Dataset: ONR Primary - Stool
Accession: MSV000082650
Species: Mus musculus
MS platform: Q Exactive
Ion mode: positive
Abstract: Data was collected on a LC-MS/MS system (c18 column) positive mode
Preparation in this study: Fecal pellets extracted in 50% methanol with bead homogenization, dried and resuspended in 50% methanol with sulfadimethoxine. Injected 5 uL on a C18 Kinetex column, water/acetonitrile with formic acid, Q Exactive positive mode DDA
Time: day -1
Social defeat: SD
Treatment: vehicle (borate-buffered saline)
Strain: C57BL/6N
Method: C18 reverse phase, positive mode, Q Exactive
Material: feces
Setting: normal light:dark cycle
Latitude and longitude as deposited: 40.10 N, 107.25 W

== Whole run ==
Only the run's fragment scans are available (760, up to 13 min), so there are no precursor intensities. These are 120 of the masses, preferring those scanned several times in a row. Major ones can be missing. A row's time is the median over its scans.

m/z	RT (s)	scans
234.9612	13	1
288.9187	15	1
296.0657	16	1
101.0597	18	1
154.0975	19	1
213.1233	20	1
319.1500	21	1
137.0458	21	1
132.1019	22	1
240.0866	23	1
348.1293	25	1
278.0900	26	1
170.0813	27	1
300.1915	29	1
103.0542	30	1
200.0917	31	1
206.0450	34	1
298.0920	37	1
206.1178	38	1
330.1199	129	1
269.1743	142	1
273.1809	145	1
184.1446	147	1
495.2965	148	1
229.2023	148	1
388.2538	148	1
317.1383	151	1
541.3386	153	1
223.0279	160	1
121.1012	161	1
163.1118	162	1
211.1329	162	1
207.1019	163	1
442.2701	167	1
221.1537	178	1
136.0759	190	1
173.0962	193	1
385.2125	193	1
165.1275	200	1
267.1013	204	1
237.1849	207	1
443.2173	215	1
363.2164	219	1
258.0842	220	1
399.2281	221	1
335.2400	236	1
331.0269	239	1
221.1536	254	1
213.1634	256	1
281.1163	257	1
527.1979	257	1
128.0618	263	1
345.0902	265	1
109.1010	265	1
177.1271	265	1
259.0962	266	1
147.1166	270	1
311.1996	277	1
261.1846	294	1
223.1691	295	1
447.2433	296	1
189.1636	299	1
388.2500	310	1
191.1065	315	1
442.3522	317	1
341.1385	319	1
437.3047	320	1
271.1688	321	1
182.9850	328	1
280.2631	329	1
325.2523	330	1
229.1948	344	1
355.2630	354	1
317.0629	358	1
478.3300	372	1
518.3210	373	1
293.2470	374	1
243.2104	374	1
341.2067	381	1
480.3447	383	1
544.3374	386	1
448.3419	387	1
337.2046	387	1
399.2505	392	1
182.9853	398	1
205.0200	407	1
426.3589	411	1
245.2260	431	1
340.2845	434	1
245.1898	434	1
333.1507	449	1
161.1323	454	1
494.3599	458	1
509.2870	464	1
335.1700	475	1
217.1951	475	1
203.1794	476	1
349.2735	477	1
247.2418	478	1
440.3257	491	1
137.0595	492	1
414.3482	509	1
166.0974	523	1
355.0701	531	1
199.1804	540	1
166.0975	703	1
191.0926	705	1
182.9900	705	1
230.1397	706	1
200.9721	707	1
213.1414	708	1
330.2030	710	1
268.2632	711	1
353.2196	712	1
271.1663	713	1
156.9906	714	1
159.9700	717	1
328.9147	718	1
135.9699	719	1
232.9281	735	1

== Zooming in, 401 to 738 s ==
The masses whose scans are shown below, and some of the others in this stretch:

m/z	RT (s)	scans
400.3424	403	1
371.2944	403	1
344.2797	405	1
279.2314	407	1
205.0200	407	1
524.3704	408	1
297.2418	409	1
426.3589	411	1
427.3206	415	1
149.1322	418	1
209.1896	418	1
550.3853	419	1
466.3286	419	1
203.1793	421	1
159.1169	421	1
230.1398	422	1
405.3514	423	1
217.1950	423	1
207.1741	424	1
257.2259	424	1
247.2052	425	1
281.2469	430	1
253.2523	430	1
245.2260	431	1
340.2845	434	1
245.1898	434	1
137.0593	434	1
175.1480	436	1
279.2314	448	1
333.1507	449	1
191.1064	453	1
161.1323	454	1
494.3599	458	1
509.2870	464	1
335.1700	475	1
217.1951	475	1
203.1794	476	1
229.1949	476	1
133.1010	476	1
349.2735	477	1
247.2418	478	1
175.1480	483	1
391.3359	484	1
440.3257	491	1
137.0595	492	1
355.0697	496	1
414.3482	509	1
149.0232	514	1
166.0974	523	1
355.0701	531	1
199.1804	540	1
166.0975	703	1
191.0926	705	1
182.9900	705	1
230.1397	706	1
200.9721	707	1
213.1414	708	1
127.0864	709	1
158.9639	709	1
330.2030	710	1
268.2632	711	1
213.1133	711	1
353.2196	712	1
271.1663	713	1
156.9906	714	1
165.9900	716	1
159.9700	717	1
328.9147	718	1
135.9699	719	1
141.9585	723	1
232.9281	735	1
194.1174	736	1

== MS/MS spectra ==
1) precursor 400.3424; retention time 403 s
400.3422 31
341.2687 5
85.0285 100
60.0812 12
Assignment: Ion formula C23H46NO4+; adduct and structure open. Estimated probability 1.00.
Annotated peaks: 400.3422 precursor | 341.2687 C20H37O4+ loss of C3H9N | 85.0285 C4H5O2+ | 60.0812 C3H10N+

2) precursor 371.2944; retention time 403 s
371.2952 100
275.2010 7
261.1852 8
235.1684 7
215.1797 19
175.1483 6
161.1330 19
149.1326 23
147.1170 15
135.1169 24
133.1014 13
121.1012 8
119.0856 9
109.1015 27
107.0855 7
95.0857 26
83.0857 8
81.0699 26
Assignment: Ion formula C25H39O2+; adduct and structure open. Estimated probability 1.00.
Annotated peaks: 371.2952 precursor | 275.2010 C18H27O2+ loss of C7H12 | 261.1852 C17H25O2+ | 235.1684 C15H23O2+ | 215.1797 C16H23+ | 175.1483 C13H19+ | 161.1330 C12H17+ | 149.1326 C11H17+ | 147.1170 C11H15+ | 135.1169 C10H15+ | 133.1014 C10H13+ | 121.1012 C9H13+ | 119.0856 C9H11+ | 109.1015 C8H13+ | 107.0855 C8H11+ | 95.0857 C7H11+ | 83.0857 C6H11+ | 81.0699 C6H9+

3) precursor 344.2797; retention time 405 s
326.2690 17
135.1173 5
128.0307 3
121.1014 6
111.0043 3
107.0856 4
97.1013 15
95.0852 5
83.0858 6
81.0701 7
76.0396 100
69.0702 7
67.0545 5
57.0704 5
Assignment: Ion formula C19H38NO4+; adduct and structure open. Estimated probability 1.00.
Annotated peaks: 326.2690 C19H36NO3+ loss of H2O | 135.1173 C10H15+ | 121.1014 C9H13+ | 107.0856 C8H11+ | 97.1013 C7H13+ | 95.0852 C7H11+ | 83.0858 C6H11+ | 81.0701 C6H9+ | 76.0396 C2H6NO2+ | 69.0702 C5H9+ | 67.0545 C5H7+ | 57.0704 C4H9+

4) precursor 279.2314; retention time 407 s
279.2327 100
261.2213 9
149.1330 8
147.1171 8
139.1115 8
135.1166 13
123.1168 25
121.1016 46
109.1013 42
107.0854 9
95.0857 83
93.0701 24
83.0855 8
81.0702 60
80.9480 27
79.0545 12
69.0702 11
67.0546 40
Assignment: Ion formula C18H31O2+; adduct and structure open. Estimated probability 1.00.
Annotated peaks: 279.2327 precursor | 261.2213 C18H29O+ loss of H2O | 149.1330 C11H17+ | 147.1171 C11H15+ | 139.1115 C9H15O+ | 135.1166 C10H15+ | 123.1168 C9H15+ | 121.1016 C9H13+ | 109.1013 C8H13+ | 107.0854 C8H11+ | 95.0857 C7H11+ | 93.0701 C7H9+ | 83.0855 C6H11+ | 81.0702 C6H9+ | 79.0545 C6H7+ | 69.0702 C5H9+ | 67.0546 C5H7+

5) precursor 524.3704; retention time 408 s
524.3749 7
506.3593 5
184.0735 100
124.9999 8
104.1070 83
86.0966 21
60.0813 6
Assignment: LPC 18:0, C26H54NO7P, [M+H]+; lysophosphatidylcholine by its class-specific fragments.
Annotated peaks: 524.3749 precursor | 506.3593 C26H53NO6P+ loss of H2O | 184.0735 C5H15NO4P+ | 124.9999 C2H6O4P+ | 104.1070 C5H14NO+ | 86.0966 C5H12N+ | 60.0813 C3H10N+

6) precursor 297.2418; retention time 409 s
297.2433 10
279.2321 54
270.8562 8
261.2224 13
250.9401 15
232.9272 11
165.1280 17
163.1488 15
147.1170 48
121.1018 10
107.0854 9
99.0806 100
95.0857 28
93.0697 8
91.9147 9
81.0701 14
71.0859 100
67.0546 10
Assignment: Tentatively the lipid FA 18:2;O (C18H32O3, [M+H]+). Estimated probability 0.67.
Annotated peaks: 297.2433 precursor | 279.2321 C18H31O2+ loss of H2O | 261.2224 C18H29O+ loss of 2 H2O | 165.1280 C11H17O+ | 163.1488 C12H19+ | 147.1170 C11H15+ | 121.1018 C9H13+ | 107.0854 C8H11+ | 99.0806 C6H11O+ | 95.0857 C7H11+ | 93.0697 C7H9+ | 81.0701 C6H9+ | 71.0859 C5H11+ | 67.0546 C5H7+

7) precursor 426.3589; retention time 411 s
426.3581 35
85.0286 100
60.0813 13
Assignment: Ion formula C25H48NO4+; adduct and structure open. Estimated probability 1.00. Likely class: Fatty Acyls.
Annotated peaks: 426.3581 precursor | 85.0286 C4H5O2+ | 60.0813 C3H10N+

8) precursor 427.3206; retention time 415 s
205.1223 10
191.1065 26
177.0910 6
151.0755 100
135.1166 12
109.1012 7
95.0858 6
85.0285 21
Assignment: Ion formula C28H43O3+; adduct and structure open. Estimated probability 1.00. Likely class: Prenol lipids.
Annotated peaks: 205.1223 C13H17O2+ | 191.1065 C12H15O2+ | 177.0910 C11H13O2+ | 151.0755 C9H11O2+ | 135.1166 C10H15+ | 109.1012 C8H13+ | 95.0858 C7H11+ | 85.0285 C4H5O2+

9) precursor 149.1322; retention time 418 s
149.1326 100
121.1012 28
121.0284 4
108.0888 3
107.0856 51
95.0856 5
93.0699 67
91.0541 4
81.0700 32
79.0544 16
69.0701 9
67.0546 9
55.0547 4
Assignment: Ion formula C11H17+; adduct and structure open. Estimated probability 1.00.
Annotated peaks: 149.1326 precursor | 121.1012 C9H13+ loss of C2H4 | 107.0856 C8H11+ loss of C3H6 | 95.0856 C7H11+ loss of C4H6 | 93.0699 C7H9+ loss of C4H8 | 91.0541 C7H7+ loss of C4H10 | 81.0700 C6H9+ loss of C5H8 | 79.0544 C6H7+ loss of C5H10 | 69.0701 C5H9+ loss of C6H8 | 67.0546 C5H7+ loss of C6H10 | 55.0547 C4H7+ loss of C7H10

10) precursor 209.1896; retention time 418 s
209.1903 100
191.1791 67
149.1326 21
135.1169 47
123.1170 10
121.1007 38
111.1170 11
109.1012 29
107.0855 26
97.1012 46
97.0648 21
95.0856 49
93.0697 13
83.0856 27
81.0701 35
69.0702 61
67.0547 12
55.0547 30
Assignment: Ion formula C14H25O+; adduct and structure open. Estimated probability 1.00. Likely class: Fatty Acyls.
Annotated peaks: 209.1903 precursor | 191.1791 C14H23+ loss of H2O | 149.1326 C11H17+ loss of C3H8O | 135.1169 C10H15+ loss of C4H10O | 123.1170 C9H15+ loss of C5H10O | 121.1007 C9H13+ loss of C5H12O | 111.1170 C8H15+ loss of C6H10O | 109.1012 C8H13+ | 107.0855 C8H11+ | 97.1012 C7H13+ | 97.0648 C6H9O+ | 95.0856 C7H11+ | 93.0697 C7H9+ | 83.0856 C6H11+ | 81.0701 C6H9+ | 69.0702 C5H9+ | 67.0547 C5H7+ | 55.0547 C4H7+

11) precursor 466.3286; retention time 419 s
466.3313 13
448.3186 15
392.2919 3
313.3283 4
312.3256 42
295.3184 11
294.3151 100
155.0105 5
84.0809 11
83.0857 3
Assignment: C23H49NO6P+; most likely C23H48NO6P as [M+H]+. No structure assigned. Estimated probability 0.97.
Possible structures for C23H48NO6P [M+H]+ (probability): CCCCCCCCC=CCCCCCCCCNCCOP(=O)(O)OCC(O)CO (in silico): 9% | none of these: 91%
Annotated peaks: 466.3313 precursor | 448.3186 C23H47NO5P+ loss of H2O | 312.3256 C20H42NO+ | 294.3151 C20H40N+ | 155.0105 C3H8O5P+ | 84.0809 C5H10N+

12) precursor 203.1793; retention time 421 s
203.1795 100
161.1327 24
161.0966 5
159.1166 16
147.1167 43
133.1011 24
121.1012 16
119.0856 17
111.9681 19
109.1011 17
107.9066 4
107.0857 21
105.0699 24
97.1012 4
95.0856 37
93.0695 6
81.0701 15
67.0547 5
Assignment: Ion formula C15H23+; adduct and structure open. Estimated probability 1.00.
Annotated peaks: 203.1795 precursor | 161.1327 C12H17+ loss of C3H6 | 159.1166 C12H15+ loss of C3H8 | 147.1167 C11H15+ loss of C4H8 | 133.1011 C10H13+ loss of C5H10 | 121.1012 C9H13+ loss of C6H10 | 119.0856 C9H11+ loss of C6H12 | 109.1011 C8H13+ loss of C7H10 | 107.0857 C8H11+ loss of C7H12 | 105.0699 C8H9+ loss of C7H14 | 97.1012 C7H13+ | 95.0856 C7H11+ | 93.0695 C7H9+ | 81.0701 C6H9+ | 67.0547 C5H7+

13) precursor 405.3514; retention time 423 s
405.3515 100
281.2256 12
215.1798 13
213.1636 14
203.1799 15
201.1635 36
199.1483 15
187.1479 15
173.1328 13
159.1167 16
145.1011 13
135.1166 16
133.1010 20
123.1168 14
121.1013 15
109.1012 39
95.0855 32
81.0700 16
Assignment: Ion formula C30H45+; adduct and structure open. Estimated probability 0.98.
Annotated peaks: 405.3515 precursor | 281.2256 C21H29+ | 215.1798 C16H23+ | 213.1636 C16H21+ | 203.1799 C15H23+ | 201.1635 C15H21+ | 199.1483 C15H19+ | 187.1479 C14H19+ | 173.1328 C13H17+ | 159.1167 C12H15+ | 145.1011 C11H13+ | 135.1166 C10H15+ | 133.1010 C10H13+ | 123.1168 C9H15+ | 121.1013 C9H13+ | 109.1012 C8H13+ | 95.0855 C7H11+ | 81.0700 C6H9+

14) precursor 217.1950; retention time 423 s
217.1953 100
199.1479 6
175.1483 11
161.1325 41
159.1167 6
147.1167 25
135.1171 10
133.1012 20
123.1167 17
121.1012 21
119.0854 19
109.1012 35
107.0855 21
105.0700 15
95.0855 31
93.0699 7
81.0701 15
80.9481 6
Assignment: Ion formula C16H25+; adduct and structure open. Estimated probability 1.00.
Annotated peaks: 217.1953 precursor | 175.1483 C13H19+ loss of C3H6 | 161.1325 C12H17+ loss of C4H8 | 159.1167 C12H15+ loss of C4H10 | 147.1167 C11H15+ loss of C5H10 | 135.1171 C10H15+ loss of C6H10 | 133.1012 C10H13+ loss of C6H12 | 123.1167 C9H15+ loss of C7H10 | 121.1012 C9H13+ loss of C7H12 | 119.0854 C9H11+ loss of C7H14 | 109.1012 C8H13+ | 107.0855 C8H11+ | 105.0700 C8H9+ | 95.0855 C7H11+ | 93.0699 C7H9+ | 81.0701 C6H9+

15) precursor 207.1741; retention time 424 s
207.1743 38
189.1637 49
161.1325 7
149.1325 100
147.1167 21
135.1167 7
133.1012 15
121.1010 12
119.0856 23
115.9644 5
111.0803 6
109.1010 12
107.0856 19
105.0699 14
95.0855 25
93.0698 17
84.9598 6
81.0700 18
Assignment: Ion formula C14H23O+; adduct and structure open. Estimated probability 1.00.
Possible structures for C14H22O [M+H]+ (probability): alpha-Irone, CC(=O)C=CC1C(C)=CCC(C)C1(C)C: 10% | none of these: 90%
Annotated peaks: 207.1743 precursor | 189.1637 C14H21+ loss of H2O | 161.1325 C12H17+ loss of C2H6O | 149.1325 C11H17+ loss of C3H6O | 147.1167 C11H15+ loss of C3H8O | 135.1167 C10H15+ loss of C4H8O | 133.1012 C10H13+ loss of C4H10O | 121.1010 C9H13+ loss of C5H10O | 119.0856 C9H11+ loss of C5H12O | 111.0803 C7H11O+ loss of C7H12 | 109.1010 C8H13+ loss of C6H10O | 107.0856 C8H11+ | 105.0699 C8H9+ | 95.0855 C7H11+ | 93.0698 C7H9+ | 81.0700 C6H9+

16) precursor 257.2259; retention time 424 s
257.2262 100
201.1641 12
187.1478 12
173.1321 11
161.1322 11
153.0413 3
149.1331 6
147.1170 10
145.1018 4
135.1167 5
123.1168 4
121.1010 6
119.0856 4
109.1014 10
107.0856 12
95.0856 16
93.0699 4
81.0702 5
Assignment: Ion formula C19H29+; adduct and structure open. Estimated probability 1.00.
Annotated peaks: 257.2262 precursor | 201.1641 C15H21+ loss of C4H8 | 187.1478 C14H19+ loss of C5H10 | 173.1321 C13H17+ loss of C6H12 | 161.1322 C12H17+ loss of C7H12 | 149.1331 C11H17+ | 147.1170 C11H15+ | 145.1018 C11H13+ | 135.1167 C10H15+ | 123.1168 C9H15+ | 121.1010 C9H13+ | 119.0856 C9H11+ | 109.1014 C8H13+ | 107.0856 C8H11+ | 95.0856 C7H11+ | 93.0699 C7H9+ | 81.0702 C6H9+

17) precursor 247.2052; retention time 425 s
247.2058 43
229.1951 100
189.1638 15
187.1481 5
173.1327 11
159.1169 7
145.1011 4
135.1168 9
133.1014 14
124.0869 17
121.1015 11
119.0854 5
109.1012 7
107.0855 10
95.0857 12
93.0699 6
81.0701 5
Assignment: Ion formula C17H27O+; adduct and structure open. Estimated probability 1.00.
Possible structures for C17H26O [M+H]+ (probability): CC(=O)CC1(C)C2CC3(CC=C2C)C(C)CCC13: 13% | CCC=CCC=CCC=CCC=CCCC(C)=O (in silico): 3% | none of these: 84%
Annotated peaks: 247.2058 precursor | 229.1951 C17H25+ loss of H2O | 189.1638 C14H21+ loss of C3H6O | 187.1481 C14H19+ loss of C3H8O | 173.1327 C13H17+ loss of C4H10O | 159.1169 C12H15+ loss of C5H12O | 145.1011 C11H13+ | 135.1168 C10H15+ | 133.1014 C10H13+ | 121.1015 C9H13+ | 119.0854 C9H11+ | 109.1012 C8H13+ | 107.0855 C8H11+ | 95.0857 C7H11+ | 93.0699 C7H9+ | 81.0701 C6H9+

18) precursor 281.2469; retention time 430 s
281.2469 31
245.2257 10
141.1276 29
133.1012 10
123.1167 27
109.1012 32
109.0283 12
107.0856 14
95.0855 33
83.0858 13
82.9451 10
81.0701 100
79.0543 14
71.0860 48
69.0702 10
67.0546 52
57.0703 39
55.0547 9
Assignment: Ion formula C18H33O2+; adduct and structure open. Estimated probability 1.00.
Annotated peaks: 281.2469 precursor | 245.2257 C18H29+ loss of 2 H2O | 141.1276 C9H17O+ | 133.1012 C10H13+ | 123.1167 C9H15+ | 109.1012 C8H13+ | 107.0856 C8H11+ | 95.0855 C7H11+ | 83.0858 C6H11+ | 81.0701 C6H9+ | 79.0543 C6H7+ | 71.0860 C5H11+ | 69.0702 C5H9+ | 67.0546 C5H7+ | 57.0703 C4H9+ | 55.0547 C4H7+

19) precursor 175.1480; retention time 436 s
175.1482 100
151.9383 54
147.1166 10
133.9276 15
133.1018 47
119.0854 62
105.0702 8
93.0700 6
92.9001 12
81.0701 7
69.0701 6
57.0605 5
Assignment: Ion formula C13H19+; adduct and structure open. Estimated probability 1.00.
Annotated peaks: 175.1482 precursor | 147.1166 C11H15+ loss of C2H4 | 133.1018 C10H13+ loss of C3H6 | 119.0854 C9H11+ loss of C4H8 | 105.0702 C8H9+ loss of C5H10 | 93.0700 C7H9+ loss of C6H10 | 81.0701 C6H9+ loss of C7H10 | 69.0701 C5H9+

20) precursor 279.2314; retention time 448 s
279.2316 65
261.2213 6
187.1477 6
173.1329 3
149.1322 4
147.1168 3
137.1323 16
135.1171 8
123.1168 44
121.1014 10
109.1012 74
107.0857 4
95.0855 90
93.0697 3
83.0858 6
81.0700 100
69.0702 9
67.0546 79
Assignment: Ion formula C18H31O2+; adduct and structure open. Estimated probability 1.00. Likely class: Fatty Acyls.
Annotated peaks: 279.2316 precursor | 261.2213 C18H29O+ loss of H2O | 137.1323 C10H17+ | 135.1171 C10H15+ | 123.1168 C9H15+ | 121.1014 C9H13+ | 109.1012 C8H13+ | 95.0855 C7H11+ | 83.0858 C6H11+ | 81.0700 C6H9+ | 69.0702 C5H9+ | 67.0546 C5H7+

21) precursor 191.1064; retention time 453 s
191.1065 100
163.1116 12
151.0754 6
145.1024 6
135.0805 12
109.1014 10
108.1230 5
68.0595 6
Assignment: Ion formula C12H15O2+; adduct and structure open. Estimated probability 0.99.
Possible structures for C12H14O2 [M+H]+ (probability): 3,6,8-trimethyl-3,4-dihydrochromen-2-one, Cc1cc(C)c2c(c1)CC(C)C(=O)O2: 13% | 3,4,7-trimethyl-3,4-dihydrochromen-2-one, Cc1ccc2c(c1)OC(=O)C(C)C2C: 6% | 7-hydroxy-5,8-dimethyl-3,4-dihydro-2H-naphthalen-1-one, Cc1cc(O)c(C)c2c1CCCC2=O: 5% | 5-hydroxy-6,8-dimethyl-3,4-dihydro-2H-naphthalen-1-one, Cc1cc(C)c2c(c1O)CCCC2=O: 4% | none of these: 72%
Annotated peaks: 191.1065 precursor | 163.1116 C11H15O+ loss of CO | 151.0754 C9H11O2+ loss of C3H4 | 135.0805 C9H11O+ loss of C3H4O | 109.1014 C8H13+ loss of C4H2O2

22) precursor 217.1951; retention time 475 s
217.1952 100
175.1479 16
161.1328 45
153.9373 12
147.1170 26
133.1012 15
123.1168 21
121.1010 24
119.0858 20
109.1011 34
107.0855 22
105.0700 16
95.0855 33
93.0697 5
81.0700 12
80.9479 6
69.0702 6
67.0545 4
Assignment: Ion formula C16H25+; adduct and structure open. Estimated probability 1.00.
Annotated peaks: 217.1952 precursor | 175.1479 C13H19+ loss of C3H6 | 161.1328 C12H17+ loss of C4H8 | 147.1170 C11H15+ loss of C5H10 | 133.1012 C10H13+ loss of C6H12 | 123.1168 C9H15+ loss of C7H10 | 121.1010 C9H13+ loss of C7H12 | 119.0858 C9H11+ loss of C7H14 | 109.1011 C8H13+ | 107.0855 C8H11+ | 105.0700 C8H9+ | 95.0855 C7H11+ | 93.0697 C7H9+ | 81.0700 C6H9+ | 69.0702 C5H9+ | 67.0545 C5H7+

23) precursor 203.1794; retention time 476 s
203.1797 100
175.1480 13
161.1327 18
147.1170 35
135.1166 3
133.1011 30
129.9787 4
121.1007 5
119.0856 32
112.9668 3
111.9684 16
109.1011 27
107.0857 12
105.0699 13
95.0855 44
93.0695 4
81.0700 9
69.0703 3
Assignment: Ion formula C15H23+; adduct and structure open. Estimated probability 1.00.
Annotated peaks: 203.1797 precursor | 175.1480 C13H19+ loss of C2H4 | 161.1327 C12H17+ loss of C3H6 | 147.1170 C11H15+ loss of C4H8 | 135.1166 C10H15+ loss of C5H8 | 133.1011 C10H13+ loss of C5H10 | 121.1007 C9H13+ loss of C6H10 | 119.0856 C9H11+ loss of C6H12 | 109.1011 C8H13+ loss of C7H10 | 107.0857 C8H11+ loss of C7H12 | 105.0699 C8H9+ loss of C7H14 | 95.0855 C7H11+ | 93.0695 C7H9+ | 81.0700 C6H9+ | 69.0703 C5H9+

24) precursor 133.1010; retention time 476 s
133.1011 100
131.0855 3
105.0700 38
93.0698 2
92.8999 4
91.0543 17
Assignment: Ion formula C10H13+; adduct and structure open. Estimated probability 1.00.
Annotated peaks: 133.1011 precursor | 105.0700 C8H9+ loss of C2H4 | 93.0698 C7H9+ loss of C3H4 | 91.0543 C7H7+ loss of C3H6

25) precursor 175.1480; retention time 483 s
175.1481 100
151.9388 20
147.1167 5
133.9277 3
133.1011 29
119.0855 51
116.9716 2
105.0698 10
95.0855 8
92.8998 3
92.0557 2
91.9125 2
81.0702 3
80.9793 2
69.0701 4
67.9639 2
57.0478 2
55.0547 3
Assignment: Ion formula C13H19+; adduct and structure open. Estimated probability 1.00.
Annotated peaks: 175.1481 precursor | 147.1167 C11H15+ loss of C2H4 | 133.1011 C10H13+ loss of C3H6 | 119.0855 C9H11+ loss of C4H8 | 105.0698 C8H9+ loss of C5H10 | 95.0855 C7H11+ loss of C6H8 | 81.0702 C6H9+ loss of C7H10 | 69.0701 C5H9+ | 55.0547 C4H7+

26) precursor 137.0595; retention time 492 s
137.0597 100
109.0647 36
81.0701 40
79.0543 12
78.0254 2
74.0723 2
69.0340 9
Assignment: Ion formula C8H9O2+; adduct and structure open. Estimated probability 1.00.
Annotated peaks: 137.0597 precursor | 109.0647 C7H9O+ loss of CO | 81.0701 C6H9+ loss of C2O2 | 79.0543 C6H7+ loss of C2H2O2 | 69.0340 C4H5O+ loss of C4H4O

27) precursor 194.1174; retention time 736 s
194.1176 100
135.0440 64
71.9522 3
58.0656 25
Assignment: C11H16NO2+; most likely C11H15NO2 as [M+H]+. No structure assigned. Estimated probability 0.91.
Possible structures for C11H15NO2 [M+H]+ (probability): 1,3-Benzodioxolylbutanamine, CCC(N)Cc1ccc2c(c1)OCO2: 22% | 3-[[ethyl(methyl)amino]methyl]benzoic acid, CCN(C)Cc1cccc(C(=O)O)c1: 5% | none of these: 73%
Annotated peaks: 194.1176 precursor | 135.0440 C8H7O2+ loss of C3H9N | 58.0656 C3H8N+

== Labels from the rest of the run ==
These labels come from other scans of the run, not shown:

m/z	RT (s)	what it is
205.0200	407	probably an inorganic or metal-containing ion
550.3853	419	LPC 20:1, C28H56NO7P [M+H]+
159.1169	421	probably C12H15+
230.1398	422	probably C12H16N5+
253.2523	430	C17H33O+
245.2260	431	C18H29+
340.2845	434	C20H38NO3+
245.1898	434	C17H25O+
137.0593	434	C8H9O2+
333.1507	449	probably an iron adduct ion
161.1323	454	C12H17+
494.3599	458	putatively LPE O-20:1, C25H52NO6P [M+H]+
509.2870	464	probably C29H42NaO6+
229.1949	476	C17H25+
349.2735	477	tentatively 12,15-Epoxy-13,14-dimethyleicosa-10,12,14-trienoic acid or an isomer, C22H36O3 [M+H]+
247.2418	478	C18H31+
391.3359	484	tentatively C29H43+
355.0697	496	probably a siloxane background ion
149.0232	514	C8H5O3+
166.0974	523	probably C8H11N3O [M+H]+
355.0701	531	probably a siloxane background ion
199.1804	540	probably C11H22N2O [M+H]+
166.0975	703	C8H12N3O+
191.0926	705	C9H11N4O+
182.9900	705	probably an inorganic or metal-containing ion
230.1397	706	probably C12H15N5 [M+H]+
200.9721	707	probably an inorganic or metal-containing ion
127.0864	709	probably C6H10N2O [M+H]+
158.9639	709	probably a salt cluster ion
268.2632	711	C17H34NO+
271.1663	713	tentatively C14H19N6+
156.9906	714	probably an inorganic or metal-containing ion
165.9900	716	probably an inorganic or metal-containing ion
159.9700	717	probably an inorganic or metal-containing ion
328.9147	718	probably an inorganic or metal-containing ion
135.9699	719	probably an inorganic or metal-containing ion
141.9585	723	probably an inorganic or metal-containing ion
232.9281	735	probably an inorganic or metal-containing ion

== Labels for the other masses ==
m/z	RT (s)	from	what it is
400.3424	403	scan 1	C23H46NO4+
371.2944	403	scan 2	C25H39O2+
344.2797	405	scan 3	C19H38NO4+
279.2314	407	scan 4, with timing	probably [M+H-H2O]+ of the molecule that gives 297.2418 (tentatively FA 18:2;O)
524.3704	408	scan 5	LPC 18:0, C26H54NO7P [M+H]+
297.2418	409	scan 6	tentatively FA 18:2;O, C18H32O3 [M+H]+
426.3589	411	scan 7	C25H48NO4+
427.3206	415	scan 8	C28H43O3+
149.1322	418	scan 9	C11H17+
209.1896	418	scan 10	C14H25O+
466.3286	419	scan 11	probably C23H48NO6P [M+H]+
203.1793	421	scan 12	C15H23+
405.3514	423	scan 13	C30H45+
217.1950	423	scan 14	C16H25+
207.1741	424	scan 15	C14H23O+
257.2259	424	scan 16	C19H29+
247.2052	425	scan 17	C17H27O+
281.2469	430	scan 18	C18H33O2+
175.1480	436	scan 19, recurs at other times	C13H19+ (perhaps background, or a peak's tail)
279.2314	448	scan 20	C18H31O2+
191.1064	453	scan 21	C12H15O2+
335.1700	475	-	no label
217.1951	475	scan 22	C16H25+
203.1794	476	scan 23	C15H23+
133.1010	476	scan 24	C10H13+
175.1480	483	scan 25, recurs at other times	C13H19+ (perhaps background, or a peak's tail)
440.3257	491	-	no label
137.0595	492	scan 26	C8H9O2+
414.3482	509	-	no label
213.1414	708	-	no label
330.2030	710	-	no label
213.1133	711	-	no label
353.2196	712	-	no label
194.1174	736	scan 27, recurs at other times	probably C11H15NO2 [M+H]+ (perhaps background, or a peak's tail)

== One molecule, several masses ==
- At 409 s, 2 masses probably come from one molecule, tentatively FA 18:2;O (C18H32O3): 297.2418 [M+H]+ and 279.2314 [M+H-H2O]+.